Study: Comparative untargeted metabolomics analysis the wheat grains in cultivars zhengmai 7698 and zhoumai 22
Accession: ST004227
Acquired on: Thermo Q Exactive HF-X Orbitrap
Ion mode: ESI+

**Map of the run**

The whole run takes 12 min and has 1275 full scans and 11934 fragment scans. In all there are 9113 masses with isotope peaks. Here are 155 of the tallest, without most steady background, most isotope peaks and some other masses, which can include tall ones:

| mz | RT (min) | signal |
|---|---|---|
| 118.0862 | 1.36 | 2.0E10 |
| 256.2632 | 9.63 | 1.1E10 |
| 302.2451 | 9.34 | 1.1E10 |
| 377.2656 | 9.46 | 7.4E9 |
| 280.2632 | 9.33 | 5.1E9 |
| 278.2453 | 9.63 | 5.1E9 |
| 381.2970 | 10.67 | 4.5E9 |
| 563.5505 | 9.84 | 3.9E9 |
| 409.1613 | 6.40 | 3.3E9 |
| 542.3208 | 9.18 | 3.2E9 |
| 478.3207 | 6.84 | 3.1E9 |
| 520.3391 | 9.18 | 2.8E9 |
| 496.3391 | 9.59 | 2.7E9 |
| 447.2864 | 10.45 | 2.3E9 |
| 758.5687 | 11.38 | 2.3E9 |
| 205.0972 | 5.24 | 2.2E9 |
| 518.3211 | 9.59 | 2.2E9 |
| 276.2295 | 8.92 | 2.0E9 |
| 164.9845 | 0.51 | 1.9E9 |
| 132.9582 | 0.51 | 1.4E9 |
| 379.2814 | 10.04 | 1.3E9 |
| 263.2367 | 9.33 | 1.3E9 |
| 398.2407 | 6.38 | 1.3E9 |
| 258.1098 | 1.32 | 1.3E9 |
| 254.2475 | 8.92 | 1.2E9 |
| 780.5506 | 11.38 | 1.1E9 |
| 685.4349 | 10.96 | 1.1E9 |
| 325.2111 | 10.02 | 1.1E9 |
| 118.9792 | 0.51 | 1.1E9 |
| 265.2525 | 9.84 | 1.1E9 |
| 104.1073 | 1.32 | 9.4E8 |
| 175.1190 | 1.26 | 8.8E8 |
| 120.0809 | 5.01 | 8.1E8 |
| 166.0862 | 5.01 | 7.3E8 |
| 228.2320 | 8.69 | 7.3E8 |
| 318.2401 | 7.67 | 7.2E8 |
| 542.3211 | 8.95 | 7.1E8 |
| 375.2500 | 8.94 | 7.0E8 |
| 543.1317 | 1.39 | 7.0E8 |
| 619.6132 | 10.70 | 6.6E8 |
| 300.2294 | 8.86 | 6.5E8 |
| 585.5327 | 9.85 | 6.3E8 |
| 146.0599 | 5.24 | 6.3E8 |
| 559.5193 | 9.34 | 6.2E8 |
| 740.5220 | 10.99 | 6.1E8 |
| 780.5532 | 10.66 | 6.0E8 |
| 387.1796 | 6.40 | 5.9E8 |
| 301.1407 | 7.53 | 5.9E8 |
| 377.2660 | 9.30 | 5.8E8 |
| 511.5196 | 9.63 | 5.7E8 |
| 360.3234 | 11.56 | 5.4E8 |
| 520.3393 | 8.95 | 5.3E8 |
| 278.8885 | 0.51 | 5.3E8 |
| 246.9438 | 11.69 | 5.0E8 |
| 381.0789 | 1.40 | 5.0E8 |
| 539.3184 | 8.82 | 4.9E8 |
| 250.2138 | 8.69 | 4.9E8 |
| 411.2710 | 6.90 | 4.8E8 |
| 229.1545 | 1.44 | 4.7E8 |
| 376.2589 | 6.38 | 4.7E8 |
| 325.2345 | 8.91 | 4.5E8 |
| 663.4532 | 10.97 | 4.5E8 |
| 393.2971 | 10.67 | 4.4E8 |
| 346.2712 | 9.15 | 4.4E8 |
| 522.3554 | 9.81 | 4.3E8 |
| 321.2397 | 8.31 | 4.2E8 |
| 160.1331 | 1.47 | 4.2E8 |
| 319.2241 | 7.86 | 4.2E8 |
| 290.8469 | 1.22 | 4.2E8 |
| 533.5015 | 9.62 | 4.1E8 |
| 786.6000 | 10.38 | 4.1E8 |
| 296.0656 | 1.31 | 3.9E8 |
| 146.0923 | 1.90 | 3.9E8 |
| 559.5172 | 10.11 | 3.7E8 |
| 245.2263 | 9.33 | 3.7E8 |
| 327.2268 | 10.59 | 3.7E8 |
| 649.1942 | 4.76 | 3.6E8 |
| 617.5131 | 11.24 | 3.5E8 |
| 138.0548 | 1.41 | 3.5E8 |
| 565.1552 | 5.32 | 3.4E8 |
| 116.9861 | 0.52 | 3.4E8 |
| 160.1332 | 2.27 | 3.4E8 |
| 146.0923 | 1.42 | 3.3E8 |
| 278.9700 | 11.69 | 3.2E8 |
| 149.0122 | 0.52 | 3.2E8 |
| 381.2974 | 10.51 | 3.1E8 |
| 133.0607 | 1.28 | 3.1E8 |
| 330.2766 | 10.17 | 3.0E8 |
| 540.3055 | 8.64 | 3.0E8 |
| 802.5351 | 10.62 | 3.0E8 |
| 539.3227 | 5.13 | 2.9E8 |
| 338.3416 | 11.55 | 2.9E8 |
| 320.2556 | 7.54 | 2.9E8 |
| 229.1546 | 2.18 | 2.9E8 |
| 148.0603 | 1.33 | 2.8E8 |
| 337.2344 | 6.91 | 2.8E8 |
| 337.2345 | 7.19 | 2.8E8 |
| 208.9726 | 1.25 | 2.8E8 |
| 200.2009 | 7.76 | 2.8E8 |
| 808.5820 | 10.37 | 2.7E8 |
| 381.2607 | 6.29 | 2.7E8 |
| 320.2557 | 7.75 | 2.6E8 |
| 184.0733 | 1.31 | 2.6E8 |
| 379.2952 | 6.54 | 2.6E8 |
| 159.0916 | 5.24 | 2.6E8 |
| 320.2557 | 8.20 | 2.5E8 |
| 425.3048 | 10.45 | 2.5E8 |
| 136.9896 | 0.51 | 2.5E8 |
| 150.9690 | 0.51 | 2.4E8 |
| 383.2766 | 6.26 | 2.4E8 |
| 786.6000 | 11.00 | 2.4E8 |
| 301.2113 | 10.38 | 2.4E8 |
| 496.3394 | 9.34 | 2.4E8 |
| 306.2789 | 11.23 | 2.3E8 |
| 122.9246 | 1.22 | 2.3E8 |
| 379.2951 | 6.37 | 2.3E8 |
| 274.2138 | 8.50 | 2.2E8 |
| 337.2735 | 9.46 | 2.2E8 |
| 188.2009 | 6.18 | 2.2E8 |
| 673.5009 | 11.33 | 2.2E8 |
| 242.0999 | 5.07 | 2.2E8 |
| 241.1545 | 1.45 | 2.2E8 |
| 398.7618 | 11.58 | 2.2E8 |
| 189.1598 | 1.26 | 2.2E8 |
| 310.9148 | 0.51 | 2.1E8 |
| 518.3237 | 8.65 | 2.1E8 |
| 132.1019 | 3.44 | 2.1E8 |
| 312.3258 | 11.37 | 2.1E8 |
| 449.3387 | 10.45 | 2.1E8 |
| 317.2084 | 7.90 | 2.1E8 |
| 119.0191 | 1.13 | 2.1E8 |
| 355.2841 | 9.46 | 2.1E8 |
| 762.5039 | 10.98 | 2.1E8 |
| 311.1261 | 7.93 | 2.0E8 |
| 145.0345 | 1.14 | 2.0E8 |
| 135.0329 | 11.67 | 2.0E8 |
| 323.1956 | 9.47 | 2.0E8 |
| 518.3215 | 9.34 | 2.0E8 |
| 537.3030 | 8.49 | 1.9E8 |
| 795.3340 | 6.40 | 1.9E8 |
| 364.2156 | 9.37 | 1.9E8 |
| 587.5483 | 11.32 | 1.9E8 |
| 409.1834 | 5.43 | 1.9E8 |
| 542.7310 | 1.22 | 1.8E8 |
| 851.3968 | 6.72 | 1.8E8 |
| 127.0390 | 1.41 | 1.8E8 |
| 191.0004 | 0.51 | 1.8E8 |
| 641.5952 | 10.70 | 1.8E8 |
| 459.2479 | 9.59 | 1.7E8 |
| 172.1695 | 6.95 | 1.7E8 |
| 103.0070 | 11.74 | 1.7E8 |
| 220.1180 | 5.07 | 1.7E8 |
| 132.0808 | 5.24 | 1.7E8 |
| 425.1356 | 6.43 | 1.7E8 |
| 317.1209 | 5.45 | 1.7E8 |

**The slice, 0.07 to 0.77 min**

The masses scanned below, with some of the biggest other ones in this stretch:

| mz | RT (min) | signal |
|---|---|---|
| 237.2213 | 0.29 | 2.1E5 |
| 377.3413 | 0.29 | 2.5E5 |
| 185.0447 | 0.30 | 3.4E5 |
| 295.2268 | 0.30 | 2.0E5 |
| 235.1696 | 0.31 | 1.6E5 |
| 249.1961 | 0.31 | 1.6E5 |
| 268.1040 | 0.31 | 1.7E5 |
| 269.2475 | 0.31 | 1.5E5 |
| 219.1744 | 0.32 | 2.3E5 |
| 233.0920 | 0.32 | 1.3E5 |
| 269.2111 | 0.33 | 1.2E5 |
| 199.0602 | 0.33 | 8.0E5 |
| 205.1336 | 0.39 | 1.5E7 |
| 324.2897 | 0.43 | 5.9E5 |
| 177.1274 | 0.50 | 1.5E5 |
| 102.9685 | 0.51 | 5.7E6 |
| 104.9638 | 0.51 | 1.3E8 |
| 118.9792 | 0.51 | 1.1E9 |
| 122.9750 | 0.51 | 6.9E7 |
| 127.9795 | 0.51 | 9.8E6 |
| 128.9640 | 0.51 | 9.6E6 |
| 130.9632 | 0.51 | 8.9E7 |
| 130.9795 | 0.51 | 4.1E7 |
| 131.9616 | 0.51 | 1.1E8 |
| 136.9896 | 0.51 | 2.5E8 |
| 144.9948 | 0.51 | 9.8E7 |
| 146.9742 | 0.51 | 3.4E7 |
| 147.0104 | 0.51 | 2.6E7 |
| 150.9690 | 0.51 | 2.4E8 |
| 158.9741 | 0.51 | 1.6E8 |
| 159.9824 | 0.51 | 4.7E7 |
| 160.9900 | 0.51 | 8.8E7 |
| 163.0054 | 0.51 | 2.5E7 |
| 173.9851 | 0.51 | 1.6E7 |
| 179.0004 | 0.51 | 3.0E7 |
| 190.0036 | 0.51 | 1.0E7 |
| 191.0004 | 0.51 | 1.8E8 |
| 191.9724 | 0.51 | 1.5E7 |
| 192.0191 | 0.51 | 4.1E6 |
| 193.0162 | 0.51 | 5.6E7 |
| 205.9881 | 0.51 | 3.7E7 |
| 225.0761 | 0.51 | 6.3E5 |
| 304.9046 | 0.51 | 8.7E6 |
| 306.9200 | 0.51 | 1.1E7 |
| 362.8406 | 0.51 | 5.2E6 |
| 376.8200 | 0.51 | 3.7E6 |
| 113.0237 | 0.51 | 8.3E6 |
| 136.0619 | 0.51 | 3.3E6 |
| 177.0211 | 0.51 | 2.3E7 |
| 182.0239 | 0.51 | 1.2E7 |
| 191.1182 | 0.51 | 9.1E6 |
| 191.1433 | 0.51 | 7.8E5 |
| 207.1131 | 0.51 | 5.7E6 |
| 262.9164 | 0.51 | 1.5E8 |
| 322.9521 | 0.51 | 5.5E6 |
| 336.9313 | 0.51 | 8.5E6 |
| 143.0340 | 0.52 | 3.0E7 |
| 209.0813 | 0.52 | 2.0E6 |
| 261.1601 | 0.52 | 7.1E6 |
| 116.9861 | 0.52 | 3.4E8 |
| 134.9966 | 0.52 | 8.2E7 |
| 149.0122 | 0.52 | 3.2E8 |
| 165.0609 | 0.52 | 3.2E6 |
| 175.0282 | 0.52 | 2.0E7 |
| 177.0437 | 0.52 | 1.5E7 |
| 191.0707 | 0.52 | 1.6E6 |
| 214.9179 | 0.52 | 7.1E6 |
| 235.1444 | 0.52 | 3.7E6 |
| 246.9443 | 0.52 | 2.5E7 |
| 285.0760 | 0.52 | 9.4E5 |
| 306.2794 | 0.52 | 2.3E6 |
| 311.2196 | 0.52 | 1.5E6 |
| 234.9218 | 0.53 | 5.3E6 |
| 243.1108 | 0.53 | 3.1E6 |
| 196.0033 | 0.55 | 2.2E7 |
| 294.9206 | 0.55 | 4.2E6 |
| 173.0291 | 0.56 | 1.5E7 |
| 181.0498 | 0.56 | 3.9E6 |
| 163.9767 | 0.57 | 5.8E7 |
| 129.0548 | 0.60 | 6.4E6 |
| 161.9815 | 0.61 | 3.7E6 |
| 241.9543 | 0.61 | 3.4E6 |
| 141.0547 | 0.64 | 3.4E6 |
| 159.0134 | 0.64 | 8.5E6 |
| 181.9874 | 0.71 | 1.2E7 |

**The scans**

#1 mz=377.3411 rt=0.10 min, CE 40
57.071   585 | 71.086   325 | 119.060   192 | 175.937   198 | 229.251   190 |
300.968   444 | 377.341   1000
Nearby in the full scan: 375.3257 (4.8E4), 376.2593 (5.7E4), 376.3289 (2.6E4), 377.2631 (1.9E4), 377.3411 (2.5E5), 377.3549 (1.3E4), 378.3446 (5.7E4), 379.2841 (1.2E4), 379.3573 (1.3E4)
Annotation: Best ion formula, uncertain: C25H45O2+.

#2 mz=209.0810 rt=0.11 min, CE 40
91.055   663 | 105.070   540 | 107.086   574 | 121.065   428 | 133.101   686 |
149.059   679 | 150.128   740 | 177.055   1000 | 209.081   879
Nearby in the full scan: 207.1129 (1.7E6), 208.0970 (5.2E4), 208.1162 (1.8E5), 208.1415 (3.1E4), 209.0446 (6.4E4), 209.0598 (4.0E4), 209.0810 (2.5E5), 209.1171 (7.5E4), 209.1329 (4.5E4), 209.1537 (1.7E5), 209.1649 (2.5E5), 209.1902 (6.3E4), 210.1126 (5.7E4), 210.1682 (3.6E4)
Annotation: Composition C11H13O4+; not identified further. (p = 0.92).
Peak formulas, by exact mass:
- 91.055 = C7H7+
- 105.070 = C8H9+
- 107.086 = C8H11+
- 121.065 = C8H9O+ (loss of C3H4O3)
- 149.059 = C9H9O2+ (loss of C2H4O2)
- 177.055 = C10H9O3+ (loss of CH4O)
- 209.081 = C11H13O4+ precursor
Chance of each structure for C11H12O4 [M+H]+:
- Sinapaldehyde, COc1cc(C=CC=O)cc(OC)c1O (0.06)
- Methyl ferulate, COC(=O)C=Cc1ccc(O)c(OC)c1 (0.05)
- not listed (0.89)

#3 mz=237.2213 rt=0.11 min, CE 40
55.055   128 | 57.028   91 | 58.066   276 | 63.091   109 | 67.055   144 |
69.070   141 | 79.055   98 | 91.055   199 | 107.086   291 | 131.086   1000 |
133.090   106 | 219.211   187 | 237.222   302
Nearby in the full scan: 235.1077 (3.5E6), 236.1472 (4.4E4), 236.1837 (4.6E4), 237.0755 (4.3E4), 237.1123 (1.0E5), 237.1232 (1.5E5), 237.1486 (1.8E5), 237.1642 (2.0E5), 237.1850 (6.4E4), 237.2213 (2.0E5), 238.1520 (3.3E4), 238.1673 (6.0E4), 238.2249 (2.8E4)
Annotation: Best ion formula, uncertain: C16H29O+. The spectrum may be mixed.

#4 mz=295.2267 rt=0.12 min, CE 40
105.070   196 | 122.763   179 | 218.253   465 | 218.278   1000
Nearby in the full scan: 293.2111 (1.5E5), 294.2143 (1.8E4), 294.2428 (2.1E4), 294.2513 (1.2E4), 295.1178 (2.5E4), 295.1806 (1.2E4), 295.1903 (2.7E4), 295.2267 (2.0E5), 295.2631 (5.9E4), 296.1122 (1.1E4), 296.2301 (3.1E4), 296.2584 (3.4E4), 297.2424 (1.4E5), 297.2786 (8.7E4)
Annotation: Best ion formula, uncertain: C18H31O3+. Some main peaks are unassigned, so the spectrum may be mixed.

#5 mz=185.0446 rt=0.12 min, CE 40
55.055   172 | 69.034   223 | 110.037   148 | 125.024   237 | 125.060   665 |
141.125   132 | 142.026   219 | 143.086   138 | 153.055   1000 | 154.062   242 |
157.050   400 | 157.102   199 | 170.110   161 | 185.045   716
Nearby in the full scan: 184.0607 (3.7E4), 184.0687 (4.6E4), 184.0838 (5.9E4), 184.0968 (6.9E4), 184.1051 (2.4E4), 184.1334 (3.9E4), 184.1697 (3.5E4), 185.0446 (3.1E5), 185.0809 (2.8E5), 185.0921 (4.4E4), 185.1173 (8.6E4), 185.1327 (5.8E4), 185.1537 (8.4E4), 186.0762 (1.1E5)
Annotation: C8H9O5+; most likely C8H8O5 as [M+H]+. No structure assigned. (p = 0.84) The spectrum may be mixed.
Peak formulas, by exact mass:
- 55.055 = C4H7+
- 69.034 = C4H5O+
- 110.037 = C6H6O2+•
- 125.024 = C6H5O3+ (loss of C2H4O2)
- 142.026 = C6H6O4+•
- 157.050 = C7H9O4+ (loss of CO)
- 185.045 = C8H9O5+ precursor
Chance of each structure for C8H8O5 [M+H]+:
- 2-hydroxy-3,5-dimethoxycyclohexa-2,5-diene-1,4-dione, COC1=CC(=O)C(O)=C(OC)C1=O (0.36)
- COC1=C(C)C(=O)C(O)=C(O)C1=O (0.06)
- Spinulosin, COC1=C(O)C(=O)C(C)=C(O)C1=O (0.04)
- not listed (0.54)

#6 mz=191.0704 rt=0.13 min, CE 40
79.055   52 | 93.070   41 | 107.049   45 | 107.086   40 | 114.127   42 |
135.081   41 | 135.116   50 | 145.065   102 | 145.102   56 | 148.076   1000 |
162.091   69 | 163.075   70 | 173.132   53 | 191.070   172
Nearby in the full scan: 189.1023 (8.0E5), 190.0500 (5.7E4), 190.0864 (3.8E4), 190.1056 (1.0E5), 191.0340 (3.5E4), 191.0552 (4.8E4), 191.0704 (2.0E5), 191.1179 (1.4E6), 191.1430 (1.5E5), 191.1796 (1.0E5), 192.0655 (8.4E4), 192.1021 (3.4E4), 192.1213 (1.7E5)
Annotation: Best ion formula, uncertain: C11H11O3+. This ion alone may not settle the call. The spectrum may be mixed.

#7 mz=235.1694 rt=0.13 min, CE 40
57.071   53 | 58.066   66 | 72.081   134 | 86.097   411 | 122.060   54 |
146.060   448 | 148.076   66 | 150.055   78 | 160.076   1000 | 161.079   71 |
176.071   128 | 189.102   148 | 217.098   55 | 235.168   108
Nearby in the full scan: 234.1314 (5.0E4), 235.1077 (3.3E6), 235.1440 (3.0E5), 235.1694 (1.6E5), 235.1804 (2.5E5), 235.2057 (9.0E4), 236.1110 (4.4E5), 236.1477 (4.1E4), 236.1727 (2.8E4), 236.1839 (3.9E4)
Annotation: Low-mass fragments fit 86.097 C5H12N+, 72.081 C4H10N+, 58.066 C3H8N+, 57.071 C4H9+. Formula: undetermined. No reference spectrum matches. The spectrum may be mixed.

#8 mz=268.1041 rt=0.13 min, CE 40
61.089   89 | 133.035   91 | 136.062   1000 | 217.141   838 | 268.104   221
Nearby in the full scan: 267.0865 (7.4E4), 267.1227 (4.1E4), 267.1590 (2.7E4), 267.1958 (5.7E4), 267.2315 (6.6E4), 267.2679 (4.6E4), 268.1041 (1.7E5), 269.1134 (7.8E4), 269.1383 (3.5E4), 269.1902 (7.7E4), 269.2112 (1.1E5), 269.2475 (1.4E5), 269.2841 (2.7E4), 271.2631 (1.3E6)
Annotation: Best ion formula, uncertain: C10H14N5O4+. (p = 0.82).
Peak formulas, by exact mass:
- 136.062 = C5H6N5+
- 268.104 = C10H14N5O4+ precursor
Chance of each structure for C10H13N5O4 [M+H]+:
- 2-(hydroxymethyl)-5-(2-imino-1H-purin-9-yl)oxolane-3,4-diol, N=c1nc2c(c[nH]1)ncn2C1OC(CO)C(O)C1O (0.14)
- 2-(6-aminopurin-9-yl)-5-methoxyoxolane-3,4-diol, COC1OC(n2cnc3c(N)ncnc32)C(O)C1O (0.07)
- Adenosine, Nc1ncnc2c1ncn2C1OC(CO)C(O)C1O (0.06)
- not listed (0.73)

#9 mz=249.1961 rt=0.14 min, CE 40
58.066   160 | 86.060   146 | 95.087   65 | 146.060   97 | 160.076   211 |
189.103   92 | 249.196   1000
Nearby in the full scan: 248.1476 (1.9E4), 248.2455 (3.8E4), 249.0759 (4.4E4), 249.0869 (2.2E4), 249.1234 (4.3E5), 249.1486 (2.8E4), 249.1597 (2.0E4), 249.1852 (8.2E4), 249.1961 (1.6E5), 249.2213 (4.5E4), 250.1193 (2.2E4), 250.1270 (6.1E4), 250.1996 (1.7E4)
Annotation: Best ion formula, uncertain: C15H25N2O+. This scan alone may not settle the call. The spectrum may be mixed.

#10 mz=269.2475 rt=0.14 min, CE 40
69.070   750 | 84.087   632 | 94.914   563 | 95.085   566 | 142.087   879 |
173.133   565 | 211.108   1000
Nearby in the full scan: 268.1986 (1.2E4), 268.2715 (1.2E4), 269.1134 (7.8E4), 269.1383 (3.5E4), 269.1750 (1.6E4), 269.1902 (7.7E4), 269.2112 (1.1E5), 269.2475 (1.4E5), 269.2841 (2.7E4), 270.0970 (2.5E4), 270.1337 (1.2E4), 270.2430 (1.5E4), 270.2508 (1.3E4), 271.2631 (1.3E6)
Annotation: Best ion formula, uncertain: C17H33O2+. Some main peaks are unassigned, so the spectrum may be mixed. The spectrum may be mixed.

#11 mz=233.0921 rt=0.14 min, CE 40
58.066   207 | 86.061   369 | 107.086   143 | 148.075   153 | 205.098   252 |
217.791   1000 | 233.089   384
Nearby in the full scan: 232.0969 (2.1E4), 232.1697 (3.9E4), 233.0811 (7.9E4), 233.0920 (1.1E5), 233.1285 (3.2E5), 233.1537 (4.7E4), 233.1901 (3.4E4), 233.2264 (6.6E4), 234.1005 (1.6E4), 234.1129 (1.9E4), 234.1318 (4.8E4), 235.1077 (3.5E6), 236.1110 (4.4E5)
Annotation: Composition C12H13N2O3+; not identified further. This scan alone may not settle the call. (p = 0.97) The spectrum may be mixed.
Peak formulas, by exact mass:
- 58.066 = C3H8N+
- 86.061 = C4H8NO+
- 107.086 = C8H11+
- 148.075 = C9H10NO+ (loss of C3H3NO2)
- 205.098 = C11H13N2O2+ (loss of CO)
Chance of each structure for C12H12N2O3 [M+H]+:
- O=C1c2ccccc2N=C(O)C2CC(O)CN12 (0.12)
- O=C1C2COCCN2C(=O)N1c1ccccc1 (0.07)
- not listed (0.81)

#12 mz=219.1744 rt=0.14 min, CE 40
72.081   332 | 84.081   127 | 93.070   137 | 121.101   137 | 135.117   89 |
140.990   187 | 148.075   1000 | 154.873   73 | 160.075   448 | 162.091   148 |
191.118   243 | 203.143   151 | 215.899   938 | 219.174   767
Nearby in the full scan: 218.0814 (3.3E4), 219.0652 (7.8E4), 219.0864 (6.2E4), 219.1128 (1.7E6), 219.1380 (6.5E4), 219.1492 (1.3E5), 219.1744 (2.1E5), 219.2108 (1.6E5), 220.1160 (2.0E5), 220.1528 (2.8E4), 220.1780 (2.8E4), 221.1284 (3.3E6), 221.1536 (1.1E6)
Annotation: Low-mass fragments fit 135.117 C10H15+, 93.070 C7H9+. Formula: undetermined. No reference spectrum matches. The spectrum may be mixed.

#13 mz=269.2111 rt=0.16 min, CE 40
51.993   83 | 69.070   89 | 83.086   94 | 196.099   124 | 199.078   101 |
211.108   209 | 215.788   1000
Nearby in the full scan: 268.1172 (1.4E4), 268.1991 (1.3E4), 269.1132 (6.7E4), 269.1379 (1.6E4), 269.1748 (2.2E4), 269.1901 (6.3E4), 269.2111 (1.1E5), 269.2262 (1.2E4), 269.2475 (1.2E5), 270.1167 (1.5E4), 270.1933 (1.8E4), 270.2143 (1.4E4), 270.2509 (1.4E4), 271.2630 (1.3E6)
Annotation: Low-mass fragments fit 83.086 C6H11+, 69.070 C5H9+. Formula: undetermined. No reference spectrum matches. The spectrum may be mixed.

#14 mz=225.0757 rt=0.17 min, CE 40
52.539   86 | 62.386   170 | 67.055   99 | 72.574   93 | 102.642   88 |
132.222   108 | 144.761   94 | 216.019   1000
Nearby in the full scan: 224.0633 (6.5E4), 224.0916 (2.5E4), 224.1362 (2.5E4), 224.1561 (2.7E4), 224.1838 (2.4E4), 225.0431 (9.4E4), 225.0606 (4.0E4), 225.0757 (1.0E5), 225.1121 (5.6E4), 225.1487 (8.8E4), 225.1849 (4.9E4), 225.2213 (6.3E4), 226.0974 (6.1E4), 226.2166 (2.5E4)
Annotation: Best ion formula, uncertain: C11H13O5+. This scan alone may not settle the call. Some main peaks are unassigned, so the spectrum may be mixed. The spectrum may be mixed.

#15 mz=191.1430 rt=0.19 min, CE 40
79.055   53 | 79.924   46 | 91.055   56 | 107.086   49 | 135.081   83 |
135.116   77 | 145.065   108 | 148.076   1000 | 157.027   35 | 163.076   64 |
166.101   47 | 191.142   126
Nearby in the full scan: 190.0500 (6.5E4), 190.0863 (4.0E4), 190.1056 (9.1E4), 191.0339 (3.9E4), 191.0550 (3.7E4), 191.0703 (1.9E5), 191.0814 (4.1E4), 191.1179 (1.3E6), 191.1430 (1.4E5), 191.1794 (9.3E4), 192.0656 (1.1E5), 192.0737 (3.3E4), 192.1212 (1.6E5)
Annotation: Best ion formula, uncertain: C13H19O+. This ion alone may not settle the call. The spectrum may be mixed.

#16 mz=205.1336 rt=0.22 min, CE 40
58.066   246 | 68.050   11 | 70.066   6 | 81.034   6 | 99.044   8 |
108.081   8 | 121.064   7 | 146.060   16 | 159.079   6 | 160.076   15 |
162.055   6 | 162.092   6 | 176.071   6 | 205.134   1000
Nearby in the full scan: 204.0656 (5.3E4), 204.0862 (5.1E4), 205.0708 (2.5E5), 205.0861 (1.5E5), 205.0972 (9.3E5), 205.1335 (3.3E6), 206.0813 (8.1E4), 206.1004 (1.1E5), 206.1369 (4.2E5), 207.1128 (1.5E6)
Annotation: C12H17N2O+; most likely C12H16N2O as [M+H]+. No structure assigned. (p = 0.89).
Peak formulas, by exact mass:
- 58.066 = C3H8N+
- 68.050 = C4H6N+
- 146.060 = C9H8NO+ (loss of C3H9N)
- 160.076 = C10H10NO+ (loss of C2H7N)
- 205.134 = C12H17N2O+ precursor
Chance of each structure for C12H16N2O [M+H]+:
- N-Methylcytisine, CN1CC2CC(C1)c1cccc(=O)n1C2 (0.48)
- not listed (0.52)

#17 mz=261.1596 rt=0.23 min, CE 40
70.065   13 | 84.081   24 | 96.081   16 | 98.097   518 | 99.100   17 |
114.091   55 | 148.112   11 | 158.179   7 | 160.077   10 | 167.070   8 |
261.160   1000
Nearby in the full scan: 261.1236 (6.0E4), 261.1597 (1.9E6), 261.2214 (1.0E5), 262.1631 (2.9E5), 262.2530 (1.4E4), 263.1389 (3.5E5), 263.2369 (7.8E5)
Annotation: C15H21N2O2+; most likely C15H20N2O2 as [M+H]+. No structure assigned. (p = 0.89).
Peak formulas, by exact mass:
- 84.081 = C5H10N+
- 98.097 = C6H12N+
- 114.091 = C6H12NO+
- 261.160 = C15H21N2O2+ precursor
Chance of each structure for C15H20N2O2 [M+H]+:
- Baptifoline, O=c1cccc2n1CC1CC2CN2CCC(O)CC12 (0.10)
- O=c1cccc2n1CC1CC2CN2CCCCC12O (0.06)
- not listed (0.84)

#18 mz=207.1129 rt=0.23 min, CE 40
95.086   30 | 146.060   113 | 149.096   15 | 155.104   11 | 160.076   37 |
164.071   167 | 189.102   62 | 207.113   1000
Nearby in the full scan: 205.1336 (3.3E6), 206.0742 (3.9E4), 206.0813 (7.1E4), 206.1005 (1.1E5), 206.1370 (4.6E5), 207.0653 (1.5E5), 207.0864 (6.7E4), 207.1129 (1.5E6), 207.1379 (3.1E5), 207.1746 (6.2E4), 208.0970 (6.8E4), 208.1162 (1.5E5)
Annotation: C11H15N2O2+; most likely C11H14N2O2 as [M+H]+. No structure assigned. (p = 0.99).
Peak formulas, by exact mass:
- 95.086 = C7H11+
- 146.060 = C9H8NO+ (loss of C2H7NO)
- 149.096 = C10H13O+ (loss of CH2N2O)
- 160.076 = C10H10NO+ (loss of CH5NO)
- 164.071 = C9H10NO2+ (loss of C2H5N)
- 189.102 = C11H13N2O+ (loss of H2O)
- 207.113 = C11H15N2O2+ precursor

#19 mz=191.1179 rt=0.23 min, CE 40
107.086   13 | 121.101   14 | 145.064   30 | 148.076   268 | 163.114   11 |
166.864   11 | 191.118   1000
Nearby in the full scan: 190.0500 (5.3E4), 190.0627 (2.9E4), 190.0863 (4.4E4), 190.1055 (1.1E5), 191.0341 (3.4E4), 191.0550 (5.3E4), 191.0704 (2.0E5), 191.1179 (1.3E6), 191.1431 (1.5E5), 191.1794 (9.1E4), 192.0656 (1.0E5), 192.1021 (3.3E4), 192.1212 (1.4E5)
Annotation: Composition C11H15N2O+; not identified further. (p = 1.00). Class: Lupin alkaloids. May be an in-source fragment.
Peak formulas, by exact mass:
- 107.086 = C8H11+ (loss of C3H4N2O)
- 121.101 = C9H13+ (loss of C2H2N2O)
- 145.064 = C10H9O+ (loss of CH6N2)
- 148.076 = C9H10NO+ (loss of C2H5N)
- 191.118 = C11H15N2O+ precursor

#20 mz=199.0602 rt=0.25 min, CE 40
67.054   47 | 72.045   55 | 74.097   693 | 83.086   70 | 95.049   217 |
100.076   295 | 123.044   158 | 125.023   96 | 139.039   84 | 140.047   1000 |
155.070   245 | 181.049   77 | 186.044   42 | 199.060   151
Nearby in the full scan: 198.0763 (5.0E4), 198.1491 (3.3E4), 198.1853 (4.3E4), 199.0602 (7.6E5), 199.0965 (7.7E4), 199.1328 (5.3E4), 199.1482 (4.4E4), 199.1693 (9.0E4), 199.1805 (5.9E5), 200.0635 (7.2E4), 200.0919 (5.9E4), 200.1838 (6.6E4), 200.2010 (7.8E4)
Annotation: Likely Syringic acid, COc1cc(C(=O)O)cc(OC)c1O (C9H10O5, [M+H]+). (p = 0.76) Class: Benzene and substituted derivatives. The spectrum may be mixed.
Peak formulas, by exact mass:
- 67.054 = C5H7+
- 83.086 = C6H11+
- 95.049 = C6H7O+
- 123.044 = C7H7O2+ (loss of C2H4O3)
- 125.023 = C6H5O3+ (loss of C3H6O2)
- 139.039 = C7H7O3+ (loss of C2H4O2)
- 140.047 = C7H8O3+•
- 155.070 = C8H11O3+ (loss of CO2)
- 181.049 = C9H9O4+ (loss of H2O)
- 199.060 = C9H11O5+ precursor
Chance of each structure for C9H10O5 [M+H]+:
- Syringic acid, COc1cc(C(=O)O)cc(OC)c1O (0.76)
- 3-Hydroxy-4,5-dimethoxybenzoic acid, COc1cc(C(=O)O)cc(O)c1OC (0.05)
- not listed (0.19)

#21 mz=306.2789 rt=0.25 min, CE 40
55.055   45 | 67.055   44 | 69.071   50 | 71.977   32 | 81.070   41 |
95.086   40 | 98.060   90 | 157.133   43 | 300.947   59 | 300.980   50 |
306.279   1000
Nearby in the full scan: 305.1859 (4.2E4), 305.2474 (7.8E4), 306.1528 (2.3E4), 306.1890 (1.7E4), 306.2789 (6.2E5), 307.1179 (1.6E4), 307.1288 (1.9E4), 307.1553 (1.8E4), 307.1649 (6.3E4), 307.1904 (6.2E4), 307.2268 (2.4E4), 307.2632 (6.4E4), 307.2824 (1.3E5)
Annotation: Composition C20H36NO+; not identified further. (p = 1.00).
Peak formulas, by exact mass:
- 55.055 = C4H7+
- 67.055 = C5H7+
- 69.071 = C5H9+
- 81.070 = C6H9+
- 95.086 = C7H11+
- 98.060 = C5H8NO+
- 306.279 = C20H36NO+ precursor
Chance of each structure for C20H35NO [M+H]+:
- 2-[(8Z,11Z)-heptadeca-8,11-dienyl]-4,5-dihydro-1,3-oxazole, CCCCCC=CCC=CCCCCCCCC1=NCCO1 (0.18)
- not listed (0.82)

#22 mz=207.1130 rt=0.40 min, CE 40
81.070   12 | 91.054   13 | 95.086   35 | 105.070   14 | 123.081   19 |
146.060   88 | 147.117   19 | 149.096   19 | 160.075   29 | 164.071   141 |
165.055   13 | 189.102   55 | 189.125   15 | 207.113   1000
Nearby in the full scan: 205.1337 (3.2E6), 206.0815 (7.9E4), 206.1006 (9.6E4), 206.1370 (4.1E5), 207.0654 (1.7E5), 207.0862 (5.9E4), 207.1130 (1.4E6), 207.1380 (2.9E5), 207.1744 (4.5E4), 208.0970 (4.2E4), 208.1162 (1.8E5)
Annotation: C11H15N2O2+; most likely C11H14N2O2 as [M+H]+. No structure assigned. (p = 0.98).
Peak formulas, by exact mass:
- 81.070 = C6H9+
- 91.054 = C7H7+
- 95.086 = C7H11+
- 105.070 = C8H9+
- 123.081 = C8H11O+ (loss of C3H4N2O)
- 146.060 = C9H8NO+ (loss of C2H7NO)
- 149.096 = C10H13O+ (loss of CH2N2O)
- 160.075 = C10H10NO+ (loss of CH5NO)
- 164.071 = C9H10NO2+ (loss of C2H5N)
- 189.102 = C11H13N2O+ (loss of H2O)
- 207.113 = C11H15N2O2+ precursor

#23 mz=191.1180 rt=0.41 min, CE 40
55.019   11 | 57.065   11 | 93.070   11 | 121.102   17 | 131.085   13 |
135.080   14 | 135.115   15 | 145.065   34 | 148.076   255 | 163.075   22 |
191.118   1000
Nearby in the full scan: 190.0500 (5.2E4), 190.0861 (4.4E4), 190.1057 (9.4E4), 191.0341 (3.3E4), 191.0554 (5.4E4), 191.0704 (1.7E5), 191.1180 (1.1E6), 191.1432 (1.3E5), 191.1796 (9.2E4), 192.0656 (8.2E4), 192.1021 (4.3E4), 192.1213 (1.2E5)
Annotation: Composition C11H15N2O+; not identified further. (p = 1.00). Class: Lupin alkaloids. May be an in-source fragment.
Peak formulas, by exact mass:
- 55.019 = C3H3O+
- 93.070 = C7H9+ (loss of C4H6N2O)
- 121.102 = C9H13+ (loss of C2H2N2O)
- 135.080 = C9H11O+ (loss of C2H4N2)
- 145.065 = C10H9O+ (loss of CH6N2)
- 148.076 = C9H10NO+ (loss of C2H5N)
- 191.118 = C11H15N2O+ precursor

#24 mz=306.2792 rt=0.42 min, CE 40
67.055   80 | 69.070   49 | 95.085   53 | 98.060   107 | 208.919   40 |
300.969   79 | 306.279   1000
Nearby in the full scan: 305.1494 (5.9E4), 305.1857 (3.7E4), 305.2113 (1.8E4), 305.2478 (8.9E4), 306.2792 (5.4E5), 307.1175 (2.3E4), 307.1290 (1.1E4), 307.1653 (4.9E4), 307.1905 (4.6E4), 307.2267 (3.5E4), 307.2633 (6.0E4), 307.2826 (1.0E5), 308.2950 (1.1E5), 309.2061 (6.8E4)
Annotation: Composition C20H36NO+; not identified further. (p = 1.00).
Peak formulas, by exact mass:
- 67.055 = C5H7+
- 69.070 = C5H9+
- 95.085 = C7H11+
- 98.060 = C5H8NO+
- 306.279 = C20H36NO+ precursor

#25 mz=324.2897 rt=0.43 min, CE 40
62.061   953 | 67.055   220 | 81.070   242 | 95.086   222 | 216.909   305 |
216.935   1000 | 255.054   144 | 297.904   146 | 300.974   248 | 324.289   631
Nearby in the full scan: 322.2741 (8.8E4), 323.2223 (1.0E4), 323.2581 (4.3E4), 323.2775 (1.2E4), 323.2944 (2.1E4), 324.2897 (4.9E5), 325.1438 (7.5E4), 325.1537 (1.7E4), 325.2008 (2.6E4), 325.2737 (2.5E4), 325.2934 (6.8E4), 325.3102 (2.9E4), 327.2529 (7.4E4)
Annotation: Lipid: NAE 18:2 (C20H37NO2, [M+H]+). Double-bond position and branching are not determined.
Peak formulas, by exact mass:
- 62.061 = C2H8NO+
- 67.055 = C5H7+
- 81.070 = C6H9+
- 95.086 = C7H11+
- 324.289 = C20H38NO2+ precursor

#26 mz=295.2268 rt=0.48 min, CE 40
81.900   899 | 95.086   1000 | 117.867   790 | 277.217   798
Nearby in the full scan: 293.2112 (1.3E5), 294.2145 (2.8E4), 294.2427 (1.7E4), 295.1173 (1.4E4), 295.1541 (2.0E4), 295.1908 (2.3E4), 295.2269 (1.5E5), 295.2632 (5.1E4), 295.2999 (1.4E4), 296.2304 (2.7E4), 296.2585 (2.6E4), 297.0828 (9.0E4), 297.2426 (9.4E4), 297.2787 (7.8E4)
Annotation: Composition C18H31O3+; not identified further. (p = 1.00).
Peak formulas, by exact mass:
- 95.086 = C7H11+
- 277.217 = C18H29O2+ (loss of H2O)

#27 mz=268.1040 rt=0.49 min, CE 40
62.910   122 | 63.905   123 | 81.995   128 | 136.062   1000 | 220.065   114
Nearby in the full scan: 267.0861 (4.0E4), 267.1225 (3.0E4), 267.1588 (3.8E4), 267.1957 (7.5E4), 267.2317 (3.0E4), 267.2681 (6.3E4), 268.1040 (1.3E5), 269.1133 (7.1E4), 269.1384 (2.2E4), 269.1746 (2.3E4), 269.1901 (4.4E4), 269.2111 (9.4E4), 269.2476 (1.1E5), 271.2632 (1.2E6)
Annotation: Composition C10H14N5O4+; not identified further. (p = 0.93).
Peak formulas, by exact mass:
- 136.062 = C5H6N5+
Chance of each structure for C10H13N5O4 [M+H]+:
- Adenosine, Nc1ncnc2c1ncn2C1OC(CO)C(O)C1O (0.30)
- 2-(hydroxymethyl)-5-(2-imino-1H-purin-9-yl)oxolane-3,4-diol, N=c1nc2c(c[nH]1)ncn2C1OC(CO)C(O)C1O (0.06)
- not listed (0.64)

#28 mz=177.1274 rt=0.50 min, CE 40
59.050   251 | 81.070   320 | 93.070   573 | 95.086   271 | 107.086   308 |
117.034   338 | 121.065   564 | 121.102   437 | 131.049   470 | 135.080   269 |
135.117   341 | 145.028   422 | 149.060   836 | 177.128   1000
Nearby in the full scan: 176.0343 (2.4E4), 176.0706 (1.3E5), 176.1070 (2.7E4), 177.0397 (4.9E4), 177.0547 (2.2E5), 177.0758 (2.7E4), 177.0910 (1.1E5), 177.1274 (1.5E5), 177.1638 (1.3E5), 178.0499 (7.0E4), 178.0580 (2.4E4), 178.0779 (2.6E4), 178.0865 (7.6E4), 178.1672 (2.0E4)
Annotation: Best ion formula, uncertain: C12H17O+. (p = 0.61) The spectrum may be mixed.
Peak formulas, by exact mass:
- 59.050 = C3H7O+
- 81.070 = C6H9+ (loss of C6H8O)
- 93.070 = C7H9+ (loss of C5H8O)
- 95.086 = C7H11+ (loss of C5H6O)
- 107.086 = C8H11+ (loss of C4H6O)
- 121.065 = C8H9O+ (loss of C4H8)
- 121.102 = C9H13+ (loss of C3H4O)
- 135.117 = C10H15+ (loss of C2H2O)
- 177.128 = C12H17O+ precursor

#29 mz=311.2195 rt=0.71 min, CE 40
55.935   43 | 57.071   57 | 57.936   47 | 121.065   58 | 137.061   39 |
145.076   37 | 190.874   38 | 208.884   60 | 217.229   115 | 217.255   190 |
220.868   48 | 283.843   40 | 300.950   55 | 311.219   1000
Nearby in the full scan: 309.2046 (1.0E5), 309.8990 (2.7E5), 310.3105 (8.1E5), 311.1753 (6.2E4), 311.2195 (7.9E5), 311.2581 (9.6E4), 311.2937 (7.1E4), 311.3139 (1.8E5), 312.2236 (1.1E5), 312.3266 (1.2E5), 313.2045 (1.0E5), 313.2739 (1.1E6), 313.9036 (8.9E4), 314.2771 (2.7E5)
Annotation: Composition C16H32NaO4+; not identified further. This ion alone may not settle the call.

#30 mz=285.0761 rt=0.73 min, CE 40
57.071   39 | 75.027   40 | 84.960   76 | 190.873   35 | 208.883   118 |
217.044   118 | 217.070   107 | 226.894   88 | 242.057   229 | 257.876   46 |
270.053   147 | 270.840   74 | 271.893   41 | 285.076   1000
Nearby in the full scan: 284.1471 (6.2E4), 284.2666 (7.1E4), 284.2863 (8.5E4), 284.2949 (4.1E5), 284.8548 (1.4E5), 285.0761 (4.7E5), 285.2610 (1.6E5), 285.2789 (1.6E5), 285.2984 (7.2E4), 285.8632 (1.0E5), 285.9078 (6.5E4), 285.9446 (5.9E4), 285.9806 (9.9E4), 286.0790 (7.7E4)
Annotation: Best ion formula, uncertain: C16H13O5+. The spectrum may be mixed.

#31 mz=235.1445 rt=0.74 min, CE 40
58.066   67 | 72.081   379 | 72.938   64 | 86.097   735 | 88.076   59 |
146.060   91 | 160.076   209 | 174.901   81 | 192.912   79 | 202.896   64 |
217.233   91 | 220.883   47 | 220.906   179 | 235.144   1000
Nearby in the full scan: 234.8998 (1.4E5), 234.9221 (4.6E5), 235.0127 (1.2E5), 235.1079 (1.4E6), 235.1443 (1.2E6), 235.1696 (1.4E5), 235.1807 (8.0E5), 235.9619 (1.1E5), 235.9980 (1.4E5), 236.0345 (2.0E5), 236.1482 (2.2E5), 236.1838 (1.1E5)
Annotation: Tentatively CC(O)CNCCc1c[nH]c2ccc(O)cc12 or a related isomer (C13H18N2O2, [M+H]+). The call may need more than this one scan. (p = 0.54) The spectrum may be mixed.
Peak formulas, by exact mass:
- 58.066 = C3H8N+
- 72.081 = C4H10N+
- 86.097 = C5H12N+
- 88.076 = C4H10NO+
- 146.060 = C9H8NO+ (loss of C4H11NO)
- 160.076 = C10H10NO+ (loss of C3H9NO)
- 235.144 = C13H19N2O2+ precursor
Chance of each structure for C13H18N2O2 [M+H]+:
- CC(O)CNCCc1c[nH]c2ccc(O)cc12 (0.38)
- CC(CO)NCCc1c[nH]c2ccc(O)cc12 (0.03)
- not listed (0.59)

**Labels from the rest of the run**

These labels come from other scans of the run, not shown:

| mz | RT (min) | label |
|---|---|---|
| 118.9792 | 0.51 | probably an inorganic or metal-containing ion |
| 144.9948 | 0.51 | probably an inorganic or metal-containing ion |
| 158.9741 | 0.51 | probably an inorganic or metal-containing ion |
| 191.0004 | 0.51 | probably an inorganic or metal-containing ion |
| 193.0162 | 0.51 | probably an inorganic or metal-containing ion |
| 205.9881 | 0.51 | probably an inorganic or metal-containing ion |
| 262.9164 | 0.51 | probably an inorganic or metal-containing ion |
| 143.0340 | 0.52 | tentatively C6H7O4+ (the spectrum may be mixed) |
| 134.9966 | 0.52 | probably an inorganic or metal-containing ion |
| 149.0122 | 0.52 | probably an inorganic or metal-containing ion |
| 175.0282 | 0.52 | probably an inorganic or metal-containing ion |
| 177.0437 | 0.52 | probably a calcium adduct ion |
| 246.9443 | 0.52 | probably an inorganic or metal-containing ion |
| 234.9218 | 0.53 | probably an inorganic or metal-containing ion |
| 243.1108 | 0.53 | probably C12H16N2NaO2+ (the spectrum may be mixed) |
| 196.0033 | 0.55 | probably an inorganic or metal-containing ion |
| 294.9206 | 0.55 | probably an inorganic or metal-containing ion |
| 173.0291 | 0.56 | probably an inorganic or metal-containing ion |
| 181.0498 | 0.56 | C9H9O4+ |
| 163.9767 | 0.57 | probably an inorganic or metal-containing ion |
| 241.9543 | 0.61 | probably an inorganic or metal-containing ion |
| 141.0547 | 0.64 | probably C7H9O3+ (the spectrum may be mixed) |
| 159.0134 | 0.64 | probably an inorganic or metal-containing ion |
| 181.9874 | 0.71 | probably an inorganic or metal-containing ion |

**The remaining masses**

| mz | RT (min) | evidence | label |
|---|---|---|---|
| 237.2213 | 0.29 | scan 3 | tentatively C16H29O+ (the spectrum may be mixed) |
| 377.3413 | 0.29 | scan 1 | tentatively C25H45O2+ |
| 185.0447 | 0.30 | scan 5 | probably C8H8O5 [M+H]+ (the spectrum may be mixed) |
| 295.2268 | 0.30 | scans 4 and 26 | tentatively C18H31O3+ (the spectrum may be mixed) |
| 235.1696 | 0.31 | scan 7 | no label |
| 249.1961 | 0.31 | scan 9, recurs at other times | tentatively C15H25N2O+ (the spectrum may be mixed) (perhaps background, or a peak's tail) |
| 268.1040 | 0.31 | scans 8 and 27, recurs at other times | tentatively C10H14N5O4+ (perhaps background, or a peak's tail) |
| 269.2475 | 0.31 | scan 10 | tentatively C17H33O2+ (the spectrum may be mixed) |
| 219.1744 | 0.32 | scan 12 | no label |
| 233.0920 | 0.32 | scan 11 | probably C12H13N2O3+ (the spectrum may be mixed) |
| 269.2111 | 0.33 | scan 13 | no label |
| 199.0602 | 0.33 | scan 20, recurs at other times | likely Syringic acid, C9H10O5 [M+H]+ (the spectrum may be mixed) (perhaps background, or a peak's tail) |
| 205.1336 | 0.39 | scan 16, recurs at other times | probably C12H16N2O [M+H]+ (perhaps background, or a peak's tail) |
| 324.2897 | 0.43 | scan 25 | NAE 18:2, C20H37NO2 [M+H]+ |
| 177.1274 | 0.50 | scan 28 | tentatively C12H17O+ (the spectrum may be mixed) |
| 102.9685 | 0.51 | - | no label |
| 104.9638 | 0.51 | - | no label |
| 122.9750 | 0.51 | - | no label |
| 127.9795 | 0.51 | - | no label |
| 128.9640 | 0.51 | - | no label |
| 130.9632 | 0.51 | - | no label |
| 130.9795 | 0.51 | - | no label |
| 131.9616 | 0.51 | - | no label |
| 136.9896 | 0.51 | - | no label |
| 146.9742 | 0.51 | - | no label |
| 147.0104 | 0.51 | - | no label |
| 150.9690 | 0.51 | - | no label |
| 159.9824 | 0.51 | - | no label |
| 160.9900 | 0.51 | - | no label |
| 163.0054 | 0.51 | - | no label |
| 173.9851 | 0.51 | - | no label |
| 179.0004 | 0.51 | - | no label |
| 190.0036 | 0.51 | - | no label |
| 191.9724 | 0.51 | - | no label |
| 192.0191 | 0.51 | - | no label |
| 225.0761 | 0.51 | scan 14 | tentatively C11H13O5+ (the spectrum may be mixed) |
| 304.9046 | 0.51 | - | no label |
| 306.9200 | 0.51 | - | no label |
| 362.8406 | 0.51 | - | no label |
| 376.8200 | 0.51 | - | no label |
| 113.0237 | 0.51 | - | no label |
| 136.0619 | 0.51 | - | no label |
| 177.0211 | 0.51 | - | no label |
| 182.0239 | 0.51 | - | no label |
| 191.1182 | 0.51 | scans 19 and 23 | C11H15N2O+ |
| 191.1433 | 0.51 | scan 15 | tentatively C13H19O+ (the spectrum may be mixed) |
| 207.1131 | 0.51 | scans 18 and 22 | probably C11H14N2O2 [M+H]+ |
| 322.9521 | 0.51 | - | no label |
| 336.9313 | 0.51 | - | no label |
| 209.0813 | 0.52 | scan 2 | C11H13O4+ |
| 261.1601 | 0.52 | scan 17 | probably C15H20N2O2 [M+H]+ |
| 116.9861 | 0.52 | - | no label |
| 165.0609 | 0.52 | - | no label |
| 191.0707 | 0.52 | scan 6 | tentatively C11H11O3+ (the spectrum may be mixed) |
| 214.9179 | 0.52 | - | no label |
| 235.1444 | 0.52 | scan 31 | tentatively CC(O)CNCCc1c[nH]c2ccc(O)cc12 or an isomer, C13H18N2O2 [M+H]+ (the spectrum may be mixed) |
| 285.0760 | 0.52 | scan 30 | tentatively C16H13O5+ (the spectrum may be mixed) |
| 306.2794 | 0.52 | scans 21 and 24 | C20H36NO+ |
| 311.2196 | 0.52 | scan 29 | probably C16H32NaO4+ |
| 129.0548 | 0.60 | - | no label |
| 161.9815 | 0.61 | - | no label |